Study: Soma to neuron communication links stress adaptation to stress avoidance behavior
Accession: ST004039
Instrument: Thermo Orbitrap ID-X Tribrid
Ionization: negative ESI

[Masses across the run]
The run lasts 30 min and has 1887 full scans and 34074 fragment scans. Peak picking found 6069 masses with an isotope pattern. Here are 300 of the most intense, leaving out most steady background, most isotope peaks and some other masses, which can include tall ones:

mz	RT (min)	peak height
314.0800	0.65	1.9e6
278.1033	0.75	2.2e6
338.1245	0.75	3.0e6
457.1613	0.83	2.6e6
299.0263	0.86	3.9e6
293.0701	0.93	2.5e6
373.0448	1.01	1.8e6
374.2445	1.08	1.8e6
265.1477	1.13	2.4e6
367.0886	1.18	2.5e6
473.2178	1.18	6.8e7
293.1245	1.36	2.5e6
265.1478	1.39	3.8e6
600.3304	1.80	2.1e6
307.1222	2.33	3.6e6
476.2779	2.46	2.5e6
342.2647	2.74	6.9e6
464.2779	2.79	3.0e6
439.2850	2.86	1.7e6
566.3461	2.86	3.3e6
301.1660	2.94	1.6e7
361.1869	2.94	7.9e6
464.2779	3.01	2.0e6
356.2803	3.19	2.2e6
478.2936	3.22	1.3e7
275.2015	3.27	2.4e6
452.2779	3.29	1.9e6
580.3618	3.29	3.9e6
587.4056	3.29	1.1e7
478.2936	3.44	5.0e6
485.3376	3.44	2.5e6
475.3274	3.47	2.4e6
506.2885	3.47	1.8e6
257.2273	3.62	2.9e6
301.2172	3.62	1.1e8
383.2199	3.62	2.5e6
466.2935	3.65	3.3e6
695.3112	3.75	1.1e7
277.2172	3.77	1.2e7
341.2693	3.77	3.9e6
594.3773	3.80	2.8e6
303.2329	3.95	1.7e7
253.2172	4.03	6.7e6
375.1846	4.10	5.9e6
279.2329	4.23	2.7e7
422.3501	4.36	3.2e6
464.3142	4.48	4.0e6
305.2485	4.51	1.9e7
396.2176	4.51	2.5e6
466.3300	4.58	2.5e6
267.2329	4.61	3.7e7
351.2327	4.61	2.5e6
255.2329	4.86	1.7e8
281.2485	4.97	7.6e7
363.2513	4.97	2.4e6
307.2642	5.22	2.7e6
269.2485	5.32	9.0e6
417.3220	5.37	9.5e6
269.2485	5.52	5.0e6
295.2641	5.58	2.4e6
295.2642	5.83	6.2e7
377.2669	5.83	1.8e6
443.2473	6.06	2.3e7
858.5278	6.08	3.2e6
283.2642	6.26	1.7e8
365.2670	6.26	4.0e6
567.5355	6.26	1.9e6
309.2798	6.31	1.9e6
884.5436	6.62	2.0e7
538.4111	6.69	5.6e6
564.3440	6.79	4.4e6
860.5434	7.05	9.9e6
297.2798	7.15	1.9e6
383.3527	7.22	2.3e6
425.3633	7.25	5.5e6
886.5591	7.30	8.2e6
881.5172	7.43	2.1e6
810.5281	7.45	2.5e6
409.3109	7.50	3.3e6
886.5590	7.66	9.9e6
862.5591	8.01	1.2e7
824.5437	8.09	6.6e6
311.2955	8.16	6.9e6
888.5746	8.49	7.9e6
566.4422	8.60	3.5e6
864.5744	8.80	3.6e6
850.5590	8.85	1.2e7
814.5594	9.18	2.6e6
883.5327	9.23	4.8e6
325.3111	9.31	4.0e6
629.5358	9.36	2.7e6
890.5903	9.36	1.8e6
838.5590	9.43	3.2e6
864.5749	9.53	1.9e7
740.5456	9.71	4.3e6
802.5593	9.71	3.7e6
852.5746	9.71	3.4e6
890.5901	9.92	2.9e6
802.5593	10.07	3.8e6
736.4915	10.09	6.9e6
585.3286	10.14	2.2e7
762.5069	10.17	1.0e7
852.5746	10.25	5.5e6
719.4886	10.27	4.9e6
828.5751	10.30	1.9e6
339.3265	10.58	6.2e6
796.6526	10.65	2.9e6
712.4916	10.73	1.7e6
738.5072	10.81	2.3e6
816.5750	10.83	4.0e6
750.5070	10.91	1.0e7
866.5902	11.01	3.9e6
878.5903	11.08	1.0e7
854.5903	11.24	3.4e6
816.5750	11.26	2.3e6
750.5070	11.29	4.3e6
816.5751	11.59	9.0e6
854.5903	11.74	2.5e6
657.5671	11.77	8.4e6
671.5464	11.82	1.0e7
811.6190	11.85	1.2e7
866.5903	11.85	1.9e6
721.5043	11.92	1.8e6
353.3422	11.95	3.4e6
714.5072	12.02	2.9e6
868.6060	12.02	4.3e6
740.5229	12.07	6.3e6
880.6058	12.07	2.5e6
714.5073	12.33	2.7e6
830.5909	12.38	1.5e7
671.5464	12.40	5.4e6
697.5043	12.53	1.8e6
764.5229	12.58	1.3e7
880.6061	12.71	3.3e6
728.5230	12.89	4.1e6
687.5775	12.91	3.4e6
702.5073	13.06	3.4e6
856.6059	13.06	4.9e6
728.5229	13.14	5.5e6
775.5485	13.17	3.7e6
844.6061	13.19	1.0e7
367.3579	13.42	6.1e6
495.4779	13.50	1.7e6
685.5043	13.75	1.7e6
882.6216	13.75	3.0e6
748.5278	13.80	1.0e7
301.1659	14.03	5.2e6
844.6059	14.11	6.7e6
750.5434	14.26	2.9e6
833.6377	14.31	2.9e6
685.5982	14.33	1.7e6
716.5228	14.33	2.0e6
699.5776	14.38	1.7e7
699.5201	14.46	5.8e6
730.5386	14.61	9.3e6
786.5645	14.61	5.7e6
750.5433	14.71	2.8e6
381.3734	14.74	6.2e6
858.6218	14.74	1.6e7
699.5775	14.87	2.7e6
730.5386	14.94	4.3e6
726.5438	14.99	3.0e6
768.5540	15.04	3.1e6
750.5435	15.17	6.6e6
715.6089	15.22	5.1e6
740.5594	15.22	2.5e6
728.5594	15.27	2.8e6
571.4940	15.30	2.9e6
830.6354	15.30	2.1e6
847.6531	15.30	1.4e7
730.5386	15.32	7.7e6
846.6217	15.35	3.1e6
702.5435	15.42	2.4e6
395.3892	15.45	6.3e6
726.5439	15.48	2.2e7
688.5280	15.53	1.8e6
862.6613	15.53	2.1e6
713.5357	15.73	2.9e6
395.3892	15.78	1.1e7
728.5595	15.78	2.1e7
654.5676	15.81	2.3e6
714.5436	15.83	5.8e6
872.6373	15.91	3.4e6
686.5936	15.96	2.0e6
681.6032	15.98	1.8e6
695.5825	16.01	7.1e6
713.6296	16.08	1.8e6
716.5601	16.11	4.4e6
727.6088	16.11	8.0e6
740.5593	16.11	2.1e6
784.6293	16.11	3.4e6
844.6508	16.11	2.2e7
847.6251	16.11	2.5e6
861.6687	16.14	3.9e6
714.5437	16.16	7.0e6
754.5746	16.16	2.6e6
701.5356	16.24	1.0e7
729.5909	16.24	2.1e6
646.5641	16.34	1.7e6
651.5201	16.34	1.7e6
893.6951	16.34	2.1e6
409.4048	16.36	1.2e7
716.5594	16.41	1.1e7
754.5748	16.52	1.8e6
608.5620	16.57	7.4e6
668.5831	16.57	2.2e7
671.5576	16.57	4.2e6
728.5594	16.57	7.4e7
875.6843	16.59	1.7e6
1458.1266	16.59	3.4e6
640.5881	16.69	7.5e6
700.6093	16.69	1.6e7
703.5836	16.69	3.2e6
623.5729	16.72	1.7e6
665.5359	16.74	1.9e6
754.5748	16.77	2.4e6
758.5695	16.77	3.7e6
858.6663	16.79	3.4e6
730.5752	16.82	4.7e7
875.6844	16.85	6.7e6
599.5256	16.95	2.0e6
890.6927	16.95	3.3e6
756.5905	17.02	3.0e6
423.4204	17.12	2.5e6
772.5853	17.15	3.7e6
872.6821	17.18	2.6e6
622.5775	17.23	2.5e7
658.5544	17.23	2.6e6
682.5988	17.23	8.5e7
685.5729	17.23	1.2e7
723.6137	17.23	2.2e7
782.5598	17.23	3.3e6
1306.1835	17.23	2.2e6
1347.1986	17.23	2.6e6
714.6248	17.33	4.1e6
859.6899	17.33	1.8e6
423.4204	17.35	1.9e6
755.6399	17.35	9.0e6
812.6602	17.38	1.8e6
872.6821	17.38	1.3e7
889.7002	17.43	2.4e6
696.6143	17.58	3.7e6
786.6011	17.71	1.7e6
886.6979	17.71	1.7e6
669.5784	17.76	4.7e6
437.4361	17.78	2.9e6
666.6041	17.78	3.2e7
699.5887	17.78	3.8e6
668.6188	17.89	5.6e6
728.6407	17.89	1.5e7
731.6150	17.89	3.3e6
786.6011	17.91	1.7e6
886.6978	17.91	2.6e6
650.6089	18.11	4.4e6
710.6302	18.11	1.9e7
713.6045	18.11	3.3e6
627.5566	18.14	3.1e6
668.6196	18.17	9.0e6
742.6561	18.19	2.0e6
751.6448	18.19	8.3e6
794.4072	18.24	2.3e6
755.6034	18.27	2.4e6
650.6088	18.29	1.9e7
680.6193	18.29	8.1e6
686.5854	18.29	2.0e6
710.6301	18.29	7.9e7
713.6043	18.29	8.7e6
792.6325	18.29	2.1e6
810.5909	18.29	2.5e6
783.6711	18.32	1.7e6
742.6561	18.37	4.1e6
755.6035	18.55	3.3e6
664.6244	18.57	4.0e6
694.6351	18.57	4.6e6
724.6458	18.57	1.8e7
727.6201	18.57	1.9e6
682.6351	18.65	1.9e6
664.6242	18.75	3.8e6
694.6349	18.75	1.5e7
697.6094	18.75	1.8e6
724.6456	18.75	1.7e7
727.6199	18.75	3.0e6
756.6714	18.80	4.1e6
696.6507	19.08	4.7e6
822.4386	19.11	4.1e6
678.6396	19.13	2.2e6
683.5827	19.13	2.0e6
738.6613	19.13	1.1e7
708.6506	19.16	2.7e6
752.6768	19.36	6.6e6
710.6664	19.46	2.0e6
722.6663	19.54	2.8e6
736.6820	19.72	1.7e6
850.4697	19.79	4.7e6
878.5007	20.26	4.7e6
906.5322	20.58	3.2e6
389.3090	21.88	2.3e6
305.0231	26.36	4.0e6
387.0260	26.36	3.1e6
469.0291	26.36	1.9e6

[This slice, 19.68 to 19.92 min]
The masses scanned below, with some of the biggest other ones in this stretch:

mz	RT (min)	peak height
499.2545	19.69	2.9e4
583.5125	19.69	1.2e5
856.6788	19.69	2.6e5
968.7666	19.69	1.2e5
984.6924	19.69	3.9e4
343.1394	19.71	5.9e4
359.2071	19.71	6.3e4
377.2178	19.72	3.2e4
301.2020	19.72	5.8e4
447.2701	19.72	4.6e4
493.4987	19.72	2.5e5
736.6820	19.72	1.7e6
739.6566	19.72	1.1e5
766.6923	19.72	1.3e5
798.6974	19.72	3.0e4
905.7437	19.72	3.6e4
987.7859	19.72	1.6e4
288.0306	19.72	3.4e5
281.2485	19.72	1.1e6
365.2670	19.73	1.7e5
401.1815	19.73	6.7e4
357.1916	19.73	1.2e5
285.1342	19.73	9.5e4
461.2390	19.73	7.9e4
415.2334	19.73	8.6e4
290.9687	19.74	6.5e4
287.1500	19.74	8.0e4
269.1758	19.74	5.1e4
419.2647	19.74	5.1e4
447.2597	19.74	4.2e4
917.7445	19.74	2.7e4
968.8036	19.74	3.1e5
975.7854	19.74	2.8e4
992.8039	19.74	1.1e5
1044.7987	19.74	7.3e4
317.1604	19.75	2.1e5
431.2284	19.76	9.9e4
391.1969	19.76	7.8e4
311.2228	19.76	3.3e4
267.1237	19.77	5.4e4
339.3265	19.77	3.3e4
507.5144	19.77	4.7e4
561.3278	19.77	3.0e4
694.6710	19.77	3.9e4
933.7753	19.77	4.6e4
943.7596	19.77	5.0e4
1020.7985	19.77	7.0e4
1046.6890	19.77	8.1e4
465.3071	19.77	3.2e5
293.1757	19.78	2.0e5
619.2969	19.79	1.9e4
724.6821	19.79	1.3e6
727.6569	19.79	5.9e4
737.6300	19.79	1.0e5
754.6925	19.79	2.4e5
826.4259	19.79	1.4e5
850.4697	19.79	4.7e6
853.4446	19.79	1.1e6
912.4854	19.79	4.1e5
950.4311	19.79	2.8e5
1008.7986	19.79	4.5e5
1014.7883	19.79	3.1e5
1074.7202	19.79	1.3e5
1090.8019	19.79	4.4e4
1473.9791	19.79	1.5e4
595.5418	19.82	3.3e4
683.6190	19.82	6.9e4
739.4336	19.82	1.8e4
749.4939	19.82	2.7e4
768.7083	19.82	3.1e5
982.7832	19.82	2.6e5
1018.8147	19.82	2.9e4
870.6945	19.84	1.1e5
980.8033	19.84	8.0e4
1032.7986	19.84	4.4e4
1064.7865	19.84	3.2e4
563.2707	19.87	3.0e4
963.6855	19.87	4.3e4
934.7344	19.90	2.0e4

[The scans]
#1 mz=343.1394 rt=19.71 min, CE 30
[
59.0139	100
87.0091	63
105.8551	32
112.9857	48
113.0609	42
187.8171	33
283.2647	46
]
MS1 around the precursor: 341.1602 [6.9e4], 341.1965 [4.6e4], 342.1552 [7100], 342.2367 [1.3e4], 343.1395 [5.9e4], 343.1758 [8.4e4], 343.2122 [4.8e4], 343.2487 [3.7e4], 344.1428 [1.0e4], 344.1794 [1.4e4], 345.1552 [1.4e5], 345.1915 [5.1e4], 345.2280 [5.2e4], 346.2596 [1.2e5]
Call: Tentative composition C16H23O8-. A better scan would help confirm this. The spectrum may be mixed.
Peak assignments: m/z 113.0609 C6H9O2- | m/z 87.0091 C3H3O3- | m/z 59.0139 C2H3O2-

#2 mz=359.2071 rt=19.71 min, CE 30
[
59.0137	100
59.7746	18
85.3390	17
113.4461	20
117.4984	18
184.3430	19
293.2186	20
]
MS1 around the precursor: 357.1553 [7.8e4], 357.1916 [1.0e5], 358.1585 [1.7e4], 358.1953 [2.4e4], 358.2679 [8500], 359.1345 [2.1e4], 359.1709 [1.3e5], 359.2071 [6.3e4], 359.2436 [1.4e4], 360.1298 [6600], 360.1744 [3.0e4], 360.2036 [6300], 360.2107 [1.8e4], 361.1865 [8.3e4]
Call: Composition C18H31O7-; not identified further. A better scan would help confirm this. Some main peaks are unassigned, so the spectrum may be mixed. The spectrum may be mixed.

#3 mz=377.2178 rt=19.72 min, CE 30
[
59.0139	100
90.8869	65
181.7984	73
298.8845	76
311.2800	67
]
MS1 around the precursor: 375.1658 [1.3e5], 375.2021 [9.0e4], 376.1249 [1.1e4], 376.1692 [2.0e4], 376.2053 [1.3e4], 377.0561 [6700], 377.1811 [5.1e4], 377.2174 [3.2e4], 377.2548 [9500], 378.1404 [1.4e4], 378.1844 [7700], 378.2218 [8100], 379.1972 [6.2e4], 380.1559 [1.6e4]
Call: Tentative composition C18H33O8-. A better scan would help confirm this. Some main peaks are unassigned, so the spectrum may be mixed. The spectrum may be mixed.

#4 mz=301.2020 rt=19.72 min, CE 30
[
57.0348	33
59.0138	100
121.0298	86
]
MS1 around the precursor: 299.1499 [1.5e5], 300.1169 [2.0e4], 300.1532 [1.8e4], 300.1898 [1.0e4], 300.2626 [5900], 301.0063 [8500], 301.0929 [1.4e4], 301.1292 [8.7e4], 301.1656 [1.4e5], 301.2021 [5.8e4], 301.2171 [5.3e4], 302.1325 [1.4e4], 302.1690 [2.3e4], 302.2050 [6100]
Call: Tentative composition C16H29O5-. The spectrum may be mixed.
Peak assignments: m/z 121.0298 C7H5O2- | m/z 59.0138 C2H3O2- | m/z 57.0348 C3H5O-

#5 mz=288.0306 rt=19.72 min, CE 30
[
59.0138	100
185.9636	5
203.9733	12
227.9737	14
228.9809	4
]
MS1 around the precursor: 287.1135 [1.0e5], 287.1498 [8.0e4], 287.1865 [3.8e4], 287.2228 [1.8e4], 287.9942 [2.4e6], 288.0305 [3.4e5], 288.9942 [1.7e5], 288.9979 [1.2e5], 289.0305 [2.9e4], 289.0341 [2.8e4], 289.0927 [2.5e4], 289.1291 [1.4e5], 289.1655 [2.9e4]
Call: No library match. Candidate ion formulas, none certain: C11H12Cl2N3O2- 0.67. If right, neutral C11H13Cl2N3O2, [M-H]-. Assuming C11H12Cl2N3O2-: fragment formulas: 227.9737 C8H4Cl2N3O-, 203.9733 C6H4Cl2N3O-, 185.9636 C6H2Cl2N3-, 59.0138 C2H3O2-. The spectrum may be mixed.

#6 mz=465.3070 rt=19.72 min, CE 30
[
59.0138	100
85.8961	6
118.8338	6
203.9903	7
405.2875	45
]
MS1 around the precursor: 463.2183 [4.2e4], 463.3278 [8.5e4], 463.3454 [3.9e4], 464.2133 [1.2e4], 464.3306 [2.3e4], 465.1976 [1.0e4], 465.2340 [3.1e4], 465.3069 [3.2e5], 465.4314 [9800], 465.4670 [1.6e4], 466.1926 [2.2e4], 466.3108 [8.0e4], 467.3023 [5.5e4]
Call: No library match. Candidate ion formulas, none certain: C24H49O4S2- 0.10. Mass differences fit C2H4O2 to 405.2875.

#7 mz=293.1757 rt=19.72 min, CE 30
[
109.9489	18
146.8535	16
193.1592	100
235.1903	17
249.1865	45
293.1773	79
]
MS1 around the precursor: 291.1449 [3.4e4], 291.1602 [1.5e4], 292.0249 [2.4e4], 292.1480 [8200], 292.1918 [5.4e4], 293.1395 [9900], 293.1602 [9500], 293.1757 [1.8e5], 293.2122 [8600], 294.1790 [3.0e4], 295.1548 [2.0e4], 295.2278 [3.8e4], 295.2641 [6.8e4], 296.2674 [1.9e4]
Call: Likely formula C17H26O4 ([M-H]-, ion C17H25O4-).
Peak assignments: m/z 293.1773 precursor | m/z 249.1865 C16H25O2- | m/z 193.1592 C13H21O-

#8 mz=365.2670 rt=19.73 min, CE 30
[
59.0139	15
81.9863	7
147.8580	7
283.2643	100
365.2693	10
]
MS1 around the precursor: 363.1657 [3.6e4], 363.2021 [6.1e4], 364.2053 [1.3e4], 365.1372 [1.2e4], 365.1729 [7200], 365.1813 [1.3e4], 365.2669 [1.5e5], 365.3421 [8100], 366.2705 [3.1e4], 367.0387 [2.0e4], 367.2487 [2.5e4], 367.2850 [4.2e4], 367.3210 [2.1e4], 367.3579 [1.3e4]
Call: Tentative composition C20H38NaO4-. This ion alone may not settle the call.
Peak assignments: m/z 365.2693 precursor | m/z 283.2643 C18H35O2- | m/z 59.0139 C2H3O2-

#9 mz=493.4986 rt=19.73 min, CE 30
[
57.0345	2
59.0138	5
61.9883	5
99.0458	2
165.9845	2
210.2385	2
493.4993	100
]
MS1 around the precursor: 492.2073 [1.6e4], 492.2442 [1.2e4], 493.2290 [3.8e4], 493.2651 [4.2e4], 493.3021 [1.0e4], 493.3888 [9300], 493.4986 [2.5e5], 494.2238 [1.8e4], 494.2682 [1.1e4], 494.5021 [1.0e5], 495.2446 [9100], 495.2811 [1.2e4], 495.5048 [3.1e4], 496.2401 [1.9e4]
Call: Tentative composition C33H65O2-.
Peak assignments: m/z 493.4993 precursor | m/z 99.0458 C5H7O2- | m/z 59.0138 C2H3O2- | m/z 57.0345 C3H5O-

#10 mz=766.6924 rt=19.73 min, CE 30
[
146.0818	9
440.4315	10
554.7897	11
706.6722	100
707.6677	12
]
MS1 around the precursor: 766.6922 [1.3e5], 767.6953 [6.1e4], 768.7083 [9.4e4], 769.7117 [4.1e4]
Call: Probably Cer 45:1;O3, C45H89NO4, as [M+CH3COO]-.
Peak assignments: m/z 706.6722 C45H88NO4- | m/z 146.0818 C6H12NO3-

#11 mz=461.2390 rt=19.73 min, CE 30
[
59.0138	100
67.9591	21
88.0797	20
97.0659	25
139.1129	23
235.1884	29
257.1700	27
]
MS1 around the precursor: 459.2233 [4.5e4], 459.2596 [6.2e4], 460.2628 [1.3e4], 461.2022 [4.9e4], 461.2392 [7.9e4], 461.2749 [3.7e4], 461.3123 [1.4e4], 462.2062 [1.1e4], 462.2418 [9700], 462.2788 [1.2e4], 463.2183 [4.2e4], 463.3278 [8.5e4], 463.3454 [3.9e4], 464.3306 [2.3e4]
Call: Tentative composition C22H37O10-. The spectrum may be mixed.
Peak assignments: m/z 139.1129 C9H15O- | m/z 97.0659 C6H9O- | m/z 59.0138 C2H3O2-

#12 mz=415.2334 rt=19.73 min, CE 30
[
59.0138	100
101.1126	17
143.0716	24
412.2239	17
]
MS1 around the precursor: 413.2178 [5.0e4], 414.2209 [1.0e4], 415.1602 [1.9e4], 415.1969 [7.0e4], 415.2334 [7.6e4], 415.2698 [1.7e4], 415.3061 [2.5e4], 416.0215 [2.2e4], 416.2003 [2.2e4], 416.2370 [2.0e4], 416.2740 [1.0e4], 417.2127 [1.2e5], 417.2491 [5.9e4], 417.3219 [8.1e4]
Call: Tentative composition C21H35O8-. The spectrum may be mixed.
Peak assignments: m/z 143.0716 C7H11O3- | m/z 59.0138 C2H3O2-

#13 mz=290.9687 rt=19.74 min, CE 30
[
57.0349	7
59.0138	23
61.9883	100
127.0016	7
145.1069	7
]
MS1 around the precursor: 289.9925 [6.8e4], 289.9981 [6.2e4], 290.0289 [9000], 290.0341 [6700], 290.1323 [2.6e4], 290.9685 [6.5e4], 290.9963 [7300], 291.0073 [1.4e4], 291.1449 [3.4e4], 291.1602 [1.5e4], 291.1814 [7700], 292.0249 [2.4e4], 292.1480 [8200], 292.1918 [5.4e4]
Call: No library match. Formula: undetermined. The spectrum may be mixed.

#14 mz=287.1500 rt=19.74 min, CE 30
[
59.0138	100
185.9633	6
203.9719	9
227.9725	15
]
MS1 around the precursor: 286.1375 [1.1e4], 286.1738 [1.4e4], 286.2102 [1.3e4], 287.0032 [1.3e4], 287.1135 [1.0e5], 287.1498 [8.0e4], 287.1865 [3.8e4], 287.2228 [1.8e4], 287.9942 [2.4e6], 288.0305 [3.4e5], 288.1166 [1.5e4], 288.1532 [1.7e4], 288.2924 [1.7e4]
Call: Tentative composition C14H23O6-. The spectrum may be mixed.
Peak assignments: m/z 59.0138 C2H3O2-

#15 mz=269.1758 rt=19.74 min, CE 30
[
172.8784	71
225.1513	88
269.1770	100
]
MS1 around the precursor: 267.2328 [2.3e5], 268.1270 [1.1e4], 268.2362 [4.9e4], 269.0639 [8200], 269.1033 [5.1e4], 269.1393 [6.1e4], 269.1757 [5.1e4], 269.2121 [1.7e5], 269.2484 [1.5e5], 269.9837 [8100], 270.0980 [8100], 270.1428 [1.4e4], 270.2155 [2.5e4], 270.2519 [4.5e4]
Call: Composition C15H25O4-; not identified further. A better scan would help confirm this. The spectrum may be mixed.

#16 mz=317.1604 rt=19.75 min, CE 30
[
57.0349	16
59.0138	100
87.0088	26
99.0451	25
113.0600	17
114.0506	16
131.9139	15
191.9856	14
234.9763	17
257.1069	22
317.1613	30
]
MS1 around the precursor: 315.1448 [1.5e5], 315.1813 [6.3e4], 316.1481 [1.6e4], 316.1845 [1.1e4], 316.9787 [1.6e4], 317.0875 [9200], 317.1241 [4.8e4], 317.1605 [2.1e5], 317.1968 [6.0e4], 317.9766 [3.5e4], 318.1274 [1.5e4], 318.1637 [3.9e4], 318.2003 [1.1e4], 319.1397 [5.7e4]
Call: Tentative composition C15H25O7-.
Peak assignments: m/z 317.1613 precursor | m/z 113.0600 C6H9O2- | m/z 99.0451 C5H7O2- | m/z 87.0088 C3H3O3- | m/z 59.0138 C2H3O2- | m/z 57.0349 C3H5O-

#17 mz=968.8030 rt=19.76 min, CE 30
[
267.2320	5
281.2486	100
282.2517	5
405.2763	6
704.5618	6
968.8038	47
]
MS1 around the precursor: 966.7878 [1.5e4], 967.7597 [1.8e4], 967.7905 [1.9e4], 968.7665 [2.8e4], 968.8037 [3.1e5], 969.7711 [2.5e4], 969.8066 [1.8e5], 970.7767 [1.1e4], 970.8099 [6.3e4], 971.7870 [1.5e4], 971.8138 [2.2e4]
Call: Tentatively CCCCCCC=CCCCCCCCCCC(=O)OC(COCCCCCCCCCCCCCCCCCC)COP(=O)(O)OCCNC(=O)CCCCCCCCCCCCCCC or a related isomer (C57H112NO8P, [M-H]-). Class: Glycerophospholipids.
Peak assignments: m/z 968.8038 precursor | m/z 704.5618 C39H79NO7P- | m/z 405.2763 C21H42O5P- | m/z 281.2486 C18H33O2- | m/z 267.2320 C17H31O2-
Chance of each structure for C57H112NO8P [M-H]-: 40% CCCCCCC=CCCCCCCCCCC(=O)OC(COCCCCCCCCCCCCCCCCCC)COP(=O)(O)OCCNC(=O)CCCCCCCCCCCCCCC | 4% CCCCCCCCCCCC=CCCCCC(=O)OC(COCCCCCCCCCCCCCCCC)COP(=O)(O)OCCNC(=O)CCCCCCCCCCCCCCCCC | 56% none of these

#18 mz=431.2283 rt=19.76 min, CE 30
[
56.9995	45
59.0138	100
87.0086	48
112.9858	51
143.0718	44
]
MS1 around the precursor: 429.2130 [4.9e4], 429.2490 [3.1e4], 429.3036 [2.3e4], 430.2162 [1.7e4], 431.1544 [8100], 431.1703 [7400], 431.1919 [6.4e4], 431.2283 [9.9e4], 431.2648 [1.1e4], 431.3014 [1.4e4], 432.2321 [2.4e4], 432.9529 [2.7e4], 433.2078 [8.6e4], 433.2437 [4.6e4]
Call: Tentative composition C21H35O9-. A better scan would help confirm this. The spectrum may be mixed.
Peak assignments: m/z 143.0718 C7H11O3- | m/z 87.0086 C3H3O3- | m/z 59.0138 C2H3O2-

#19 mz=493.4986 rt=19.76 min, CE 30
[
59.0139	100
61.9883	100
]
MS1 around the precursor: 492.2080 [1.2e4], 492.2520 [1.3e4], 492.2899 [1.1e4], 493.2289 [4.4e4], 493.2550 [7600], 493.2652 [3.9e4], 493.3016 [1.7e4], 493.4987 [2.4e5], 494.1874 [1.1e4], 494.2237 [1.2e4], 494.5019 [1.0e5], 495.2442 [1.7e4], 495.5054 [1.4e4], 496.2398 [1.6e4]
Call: Tentative composition C33H65O2-.
Peak assignments: m/z 59.0139 C2H3O2-

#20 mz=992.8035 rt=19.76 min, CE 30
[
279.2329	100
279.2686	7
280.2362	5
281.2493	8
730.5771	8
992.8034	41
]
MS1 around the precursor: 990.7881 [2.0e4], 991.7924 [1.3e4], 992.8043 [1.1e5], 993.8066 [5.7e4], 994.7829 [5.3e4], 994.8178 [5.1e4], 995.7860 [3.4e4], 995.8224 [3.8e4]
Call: Likely formula C59H112NO8P ([M-H]-, ion C59H111NO8P-). Class: Glycerophospholipids.
Peak assignments: m/z 992.8034 precursor | m/z 730.5771 C41H81NO7P- | m/z 281.2493 C18H33O2- | m/z 279.2686 C19H35O- | m/z 279.2329 C18H31O2-

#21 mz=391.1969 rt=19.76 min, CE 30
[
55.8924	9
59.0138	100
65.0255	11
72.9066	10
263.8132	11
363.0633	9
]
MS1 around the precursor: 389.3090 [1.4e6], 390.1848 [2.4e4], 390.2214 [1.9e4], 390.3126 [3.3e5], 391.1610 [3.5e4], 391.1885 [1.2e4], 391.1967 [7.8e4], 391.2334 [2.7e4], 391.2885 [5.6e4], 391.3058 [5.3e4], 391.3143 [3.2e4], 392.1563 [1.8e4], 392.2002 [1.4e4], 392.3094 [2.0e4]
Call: Tentative composition C18H31O9-. The spectrum may be mixed.
Peak assignments: m/z 59.0138 C2H3O2-

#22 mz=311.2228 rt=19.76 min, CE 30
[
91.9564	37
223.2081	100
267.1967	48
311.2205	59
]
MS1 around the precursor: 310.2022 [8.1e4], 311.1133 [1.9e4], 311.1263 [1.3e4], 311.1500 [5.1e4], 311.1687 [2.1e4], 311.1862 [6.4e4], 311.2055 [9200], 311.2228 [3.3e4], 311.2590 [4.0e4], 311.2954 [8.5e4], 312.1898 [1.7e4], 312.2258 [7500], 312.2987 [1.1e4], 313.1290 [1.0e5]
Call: Composition C18H31O4-; not identified further. A better scan would help confirm this. The spectrum may be mixed.

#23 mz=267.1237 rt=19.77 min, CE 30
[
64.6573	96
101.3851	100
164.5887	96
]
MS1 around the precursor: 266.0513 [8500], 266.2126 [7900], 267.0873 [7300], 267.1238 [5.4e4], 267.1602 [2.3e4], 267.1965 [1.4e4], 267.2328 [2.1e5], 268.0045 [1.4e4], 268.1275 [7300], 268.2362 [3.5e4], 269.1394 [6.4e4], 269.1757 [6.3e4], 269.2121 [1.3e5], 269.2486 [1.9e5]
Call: Tentative composition C14H19O5-. This ion alone may not settle the call. The spectrum may be mixed.

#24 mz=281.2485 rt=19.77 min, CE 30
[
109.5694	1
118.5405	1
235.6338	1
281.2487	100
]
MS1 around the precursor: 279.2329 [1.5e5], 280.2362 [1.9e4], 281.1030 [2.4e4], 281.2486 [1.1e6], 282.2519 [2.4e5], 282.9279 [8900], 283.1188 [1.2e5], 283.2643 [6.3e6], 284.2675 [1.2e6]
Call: Tentative composition C18H33O2-. Possibly formed in the source.

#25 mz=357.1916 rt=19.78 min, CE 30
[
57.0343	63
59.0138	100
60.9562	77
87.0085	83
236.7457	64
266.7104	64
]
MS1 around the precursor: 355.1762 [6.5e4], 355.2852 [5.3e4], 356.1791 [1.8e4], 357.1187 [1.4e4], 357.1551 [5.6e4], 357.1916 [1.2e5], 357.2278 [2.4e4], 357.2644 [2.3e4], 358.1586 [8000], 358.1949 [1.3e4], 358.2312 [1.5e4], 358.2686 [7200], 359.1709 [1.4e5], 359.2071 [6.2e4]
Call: Composition C18H29O7-; not identified further. A better scan would help confirm this.
Peak assignments: m/z 87.0085 C3H3O3- | m/z 59.0138 C2H3O2- | m/z 57.0343 C3H5O-

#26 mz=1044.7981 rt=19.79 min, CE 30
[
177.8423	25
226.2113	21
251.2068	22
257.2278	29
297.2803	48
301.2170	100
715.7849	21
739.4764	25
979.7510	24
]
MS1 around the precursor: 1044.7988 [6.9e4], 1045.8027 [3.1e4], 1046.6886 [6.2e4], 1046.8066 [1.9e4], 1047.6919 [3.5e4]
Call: Likely formula C62H112NO9P ([M-H]-, ion C62H111NO9P-). Class: Glycerophospholipids. A better scan would help confirm this.
Peak assignments: m/z 979.7510 C61H104O7P- | m/z 301.2170 C20H29O2- | m/z 297.2803 C19H37O2- | m/z 257.2278 C19H29-
Chance of each structure for C62H112NO9P [M-H]-: 10% CCC=CCC=CCC=CCC=CCC=CCCCC(=O)OCC(COP(=O)(O)OCCNC(=O)CCCCCCCCCCCCCCCCC)OC(=O)CCCCCCCCCCCCCCCCCC | 10% CCC=CCC=CCC=CCC=CCC=CCCCC(=O)OC(COC(=O)CCCCCCCCCCCCCCCCCC)COP(=O)(O)OCCNC(=O)CCCCCCCCCCCCCCCCC | 80% none of these

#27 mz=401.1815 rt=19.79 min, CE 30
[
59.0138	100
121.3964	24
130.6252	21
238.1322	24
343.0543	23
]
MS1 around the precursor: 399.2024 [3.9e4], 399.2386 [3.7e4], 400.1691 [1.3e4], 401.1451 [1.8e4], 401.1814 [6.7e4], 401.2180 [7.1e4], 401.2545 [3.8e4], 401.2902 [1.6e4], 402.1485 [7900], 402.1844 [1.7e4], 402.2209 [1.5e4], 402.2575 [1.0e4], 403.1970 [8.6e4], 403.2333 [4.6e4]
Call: Composition C19H29O9-; not identified further. A better scan would help confirm this. The spectrum may be mixed.
Peak assignments: m/z 59.0138 C2H3O2-

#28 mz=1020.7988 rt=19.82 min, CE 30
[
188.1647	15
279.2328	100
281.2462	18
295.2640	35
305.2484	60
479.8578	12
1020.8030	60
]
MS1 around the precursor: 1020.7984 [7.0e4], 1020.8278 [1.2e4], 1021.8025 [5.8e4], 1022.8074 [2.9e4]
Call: Tentatively CCC=CCC=CCC=CCCCCCCCCCC(=O)OC(COC(=O)CCCCCCCCCCCCCCCC)COP(=O)(O)OCCNC(=O)CCCCCCCCCCCCCCCCC or a related isomer (C60H112NO9P, [M-H]-).
Peak assignments: m/z 1020.8030 precursor | m/z 305.2484 C20H33O2- | m/z 295.2640 C19H35O2- | m/z 279.2328 C18H31O2- | m/z 188.1647 C10H22NO2-
Chance of each structure for C60H112NO9P [M-H]-: 16% CCC=CCC=CCC=CCCCCCCCCCC(=O)OC(COC(=O)CCCCCCCCCCCCCCCC)COP(=O)(O)OCCNC(=O)CCCCCCCCCCCCCCCCC | 9% CCCCCC=CCC=CCC=CCCCCCCC(=O)OCC(COP(=O)(O)OCCNC(=O)CCCCCCCCCCCCCCCCC)OC(=O)CCCCCCCCCCCCCCCC | 75% none of these

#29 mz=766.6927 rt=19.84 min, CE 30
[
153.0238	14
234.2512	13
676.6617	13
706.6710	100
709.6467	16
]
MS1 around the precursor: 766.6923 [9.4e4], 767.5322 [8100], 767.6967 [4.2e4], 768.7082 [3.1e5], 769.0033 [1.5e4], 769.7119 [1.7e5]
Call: Composition C47H92NO6-; not identified further. Class: Sphingolipids.
Peak assignments: m/z 706.6710 C45H88NO4- | m/z 676.6617 C44H86NO3-

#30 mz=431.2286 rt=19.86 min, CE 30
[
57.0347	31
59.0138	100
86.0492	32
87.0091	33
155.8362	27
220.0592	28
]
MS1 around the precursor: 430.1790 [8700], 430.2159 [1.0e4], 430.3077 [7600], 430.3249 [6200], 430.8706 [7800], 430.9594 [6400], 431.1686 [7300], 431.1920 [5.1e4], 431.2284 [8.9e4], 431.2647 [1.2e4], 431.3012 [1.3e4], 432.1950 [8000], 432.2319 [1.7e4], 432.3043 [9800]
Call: Composition C21H35O9-; not identified further.
Peak assignments: m/z 87.0091 C3H3O3- | m/z 59.0138 C2H3O2- | m/z 57.0347 C3H5O-

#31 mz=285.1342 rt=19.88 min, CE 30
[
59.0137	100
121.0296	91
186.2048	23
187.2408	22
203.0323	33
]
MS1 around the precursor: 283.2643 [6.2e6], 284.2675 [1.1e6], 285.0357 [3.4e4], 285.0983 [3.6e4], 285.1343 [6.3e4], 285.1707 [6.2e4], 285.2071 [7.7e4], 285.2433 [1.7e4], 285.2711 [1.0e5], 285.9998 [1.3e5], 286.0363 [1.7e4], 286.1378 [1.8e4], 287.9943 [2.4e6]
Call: Composition C14H21O6-; not identified further.
Peak assignments: m/z 121.0296 C7H5O2- | m/z 59.0137 C2H3O2-

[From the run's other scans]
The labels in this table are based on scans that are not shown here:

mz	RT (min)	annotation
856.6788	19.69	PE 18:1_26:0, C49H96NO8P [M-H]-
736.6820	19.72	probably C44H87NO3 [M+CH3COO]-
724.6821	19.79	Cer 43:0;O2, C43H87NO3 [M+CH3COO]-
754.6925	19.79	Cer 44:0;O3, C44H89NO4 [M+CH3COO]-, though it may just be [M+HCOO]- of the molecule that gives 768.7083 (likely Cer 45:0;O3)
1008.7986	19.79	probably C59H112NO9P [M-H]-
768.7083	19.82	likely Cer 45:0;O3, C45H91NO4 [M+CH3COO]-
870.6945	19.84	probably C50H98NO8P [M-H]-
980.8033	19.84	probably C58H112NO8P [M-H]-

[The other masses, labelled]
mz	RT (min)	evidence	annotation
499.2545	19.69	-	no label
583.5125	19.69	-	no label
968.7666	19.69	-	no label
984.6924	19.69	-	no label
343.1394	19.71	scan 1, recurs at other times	tentatively C16H23O8- (the spectrum may be mixed) (perhaps background, or a peak's tail)
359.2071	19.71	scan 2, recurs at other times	probably C18H31O7- (the spectrum may be mixed) (perhaps background, or a peak's tail)
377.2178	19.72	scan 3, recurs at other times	tentatively C18H33O8- (the spectrum may be mixed) (perhaps background, or a peak's tail)
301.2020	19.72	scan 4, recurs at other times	tentatively C16H29O5- (the spectrum may be mixed) (perhaps background, or a peak's tail)
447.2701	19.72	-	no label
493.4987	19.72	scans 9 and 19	tentatively C33H65O2-
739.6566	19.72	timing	probably [M+NO3]- of the molecule that gives 736.6820 (C44H87NO3)
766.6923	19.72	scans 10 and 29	likely Cer 45:1;O3, C45H89NO4 [M+CH3COO]-
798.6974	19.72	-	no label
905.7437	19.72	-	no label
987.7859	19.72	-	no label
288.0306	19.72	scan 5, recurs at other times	no label (perhaps background, or a peak's tail)
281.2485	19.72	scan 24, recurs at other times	tentatively C18H33O2- (perhaps background, or a peak's tail)
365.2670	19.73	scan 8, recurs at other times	tentatively C20H38NaO4- (perhaps background, or a peak's tail)
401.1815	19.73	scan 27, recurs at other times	probably C19H29O9- (the spectrum may be mixed) (perhaps background, or a peak's tail)
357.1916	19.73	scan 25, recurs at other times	probably C18H29O7- (perhaps background, or a peak's tail)
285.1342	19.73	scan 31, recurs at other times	C14H21O6- (perhaps background, or a peak's tail)
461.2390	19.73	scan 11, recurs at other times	tentatively C22H37O10- (the spectrum may be mixed) (perhaps background, or a peak's tail)
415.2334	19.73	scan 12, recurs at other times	tentatively C21H35O8- (the spectrum may be mixed) (perhaps background, or a peak's tail)
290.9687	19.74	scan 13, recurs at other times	no label (perhaps background, or a peak's tail)
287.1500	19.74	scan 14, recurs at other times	tentatively C14H23O6- (the spectrum may be mixed) (perhaps background, or a peak's tail)
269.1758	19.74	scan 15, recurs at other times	probably C15H25O4- (the spectrum may be mixed) (perhaps background, or a peak's tail)
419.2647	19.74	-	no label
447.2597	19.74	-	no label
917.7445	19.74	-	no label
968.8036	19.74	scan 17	tentatively CCCCCCC=CCCCCCCCCCC(=O)OC(COCCCCCCCCCCCCCCCCCC)COP(=O)(O)OCCNC(=O)CCCCCCCCCCCCCCC or an isomer, C57H112NO8P [M-H]-
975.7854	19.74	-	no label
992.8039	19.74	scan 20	probably C59H112NO8P [M-H]-
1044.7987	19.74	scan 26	probably C62H112NO9P [M-H]-
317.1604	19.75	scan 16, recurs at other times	tentatively C15H25O7- (perhaps background, or a peak's tail)
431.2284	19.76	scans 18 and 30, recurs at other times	tentatively C21H35O9- (the spectrum may be mixed) (perhaps background, or a peak's tail)
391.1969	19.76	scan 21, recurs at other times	tentatively C18H31O9- (the spectrum may be mixed) (perhaps background, or a peak's tail)
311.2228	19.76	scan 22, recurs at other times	probably C18H31O4- (the spectrum may be mixed) (perhaps background, or a peak's tail)
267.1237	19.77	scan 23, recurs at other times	tentatively C14H19O5- (the spectrum may be mixed) (perhaps background, or a peak's tail)
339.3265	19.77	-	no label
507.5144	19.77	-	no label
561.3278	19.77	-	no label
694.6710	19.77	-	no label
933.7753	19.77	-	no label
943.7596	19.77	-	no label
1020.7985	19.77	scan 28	tentatively CCC=CCC=CCC=CCCCCCCCCCC(=O)OC(COC(=O)CCCCCCCCCCCCCCCC)COP(=O)(O)OCCNC(=O)CCCCCCCCCCCCCCCCC or an isomer, C60H112NO9P [M-H]-
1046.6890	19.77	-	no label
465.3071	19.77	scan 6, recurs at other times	no label (perhaps background, or a peak's tail)
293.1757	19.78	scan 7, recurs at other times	probably C17H26O4 [M-H]- (perhaps background, or a peak's tail)
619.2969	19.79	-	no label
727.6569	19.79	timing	probably [M+NO3]- of the molecule that gives 724.6821 (Cer 43:0;O2)
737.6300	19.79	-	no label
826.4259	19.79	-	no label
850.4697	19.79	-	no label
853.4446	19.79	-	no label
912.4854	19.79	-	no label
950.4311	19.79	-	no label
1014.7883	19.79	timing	probably [M+Na-2H]- of the molecule that gives 992.8039 (C59H112NO8P)
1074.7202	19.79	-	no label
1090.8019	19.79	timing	probably [M-H+CH3COONa]- of the molecule that gives 1008.7986 (C59H112NO9P)
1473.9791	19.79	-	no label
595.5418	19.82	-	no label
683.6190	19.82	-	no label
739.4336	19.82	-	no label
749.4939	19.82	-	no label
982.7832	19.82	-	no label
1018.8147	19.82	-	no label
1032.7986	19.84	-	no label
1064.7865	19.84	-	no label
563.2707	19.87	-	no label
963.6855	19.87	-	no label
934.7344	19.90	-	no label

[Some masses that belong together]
- At 19.72 min, 2 masses probably come from one molecule, C44H87NO3: 736.6820 [M+CH3COO]- and 739.6566 [M+NO3]-.
- At 19.74 min, 2 masses probably come from one molecule, C59H112NO8P: 992.8039 [M-H]- and 1014.7883 [M+Na-2H]-.
- At 19.79 min, 2 masses probably come from one molecule, Cer 43:0;O2 (C43H87NO3): 724.6821 [M+CH3COO]- and 727.6569 [M+NO3]-.
- At 19.79 min, 2 masses probably come from one molecule, C59H112NO9P: 1008.7986 [M-H]- and 1090.8019 [M-H+CH3COONa]-.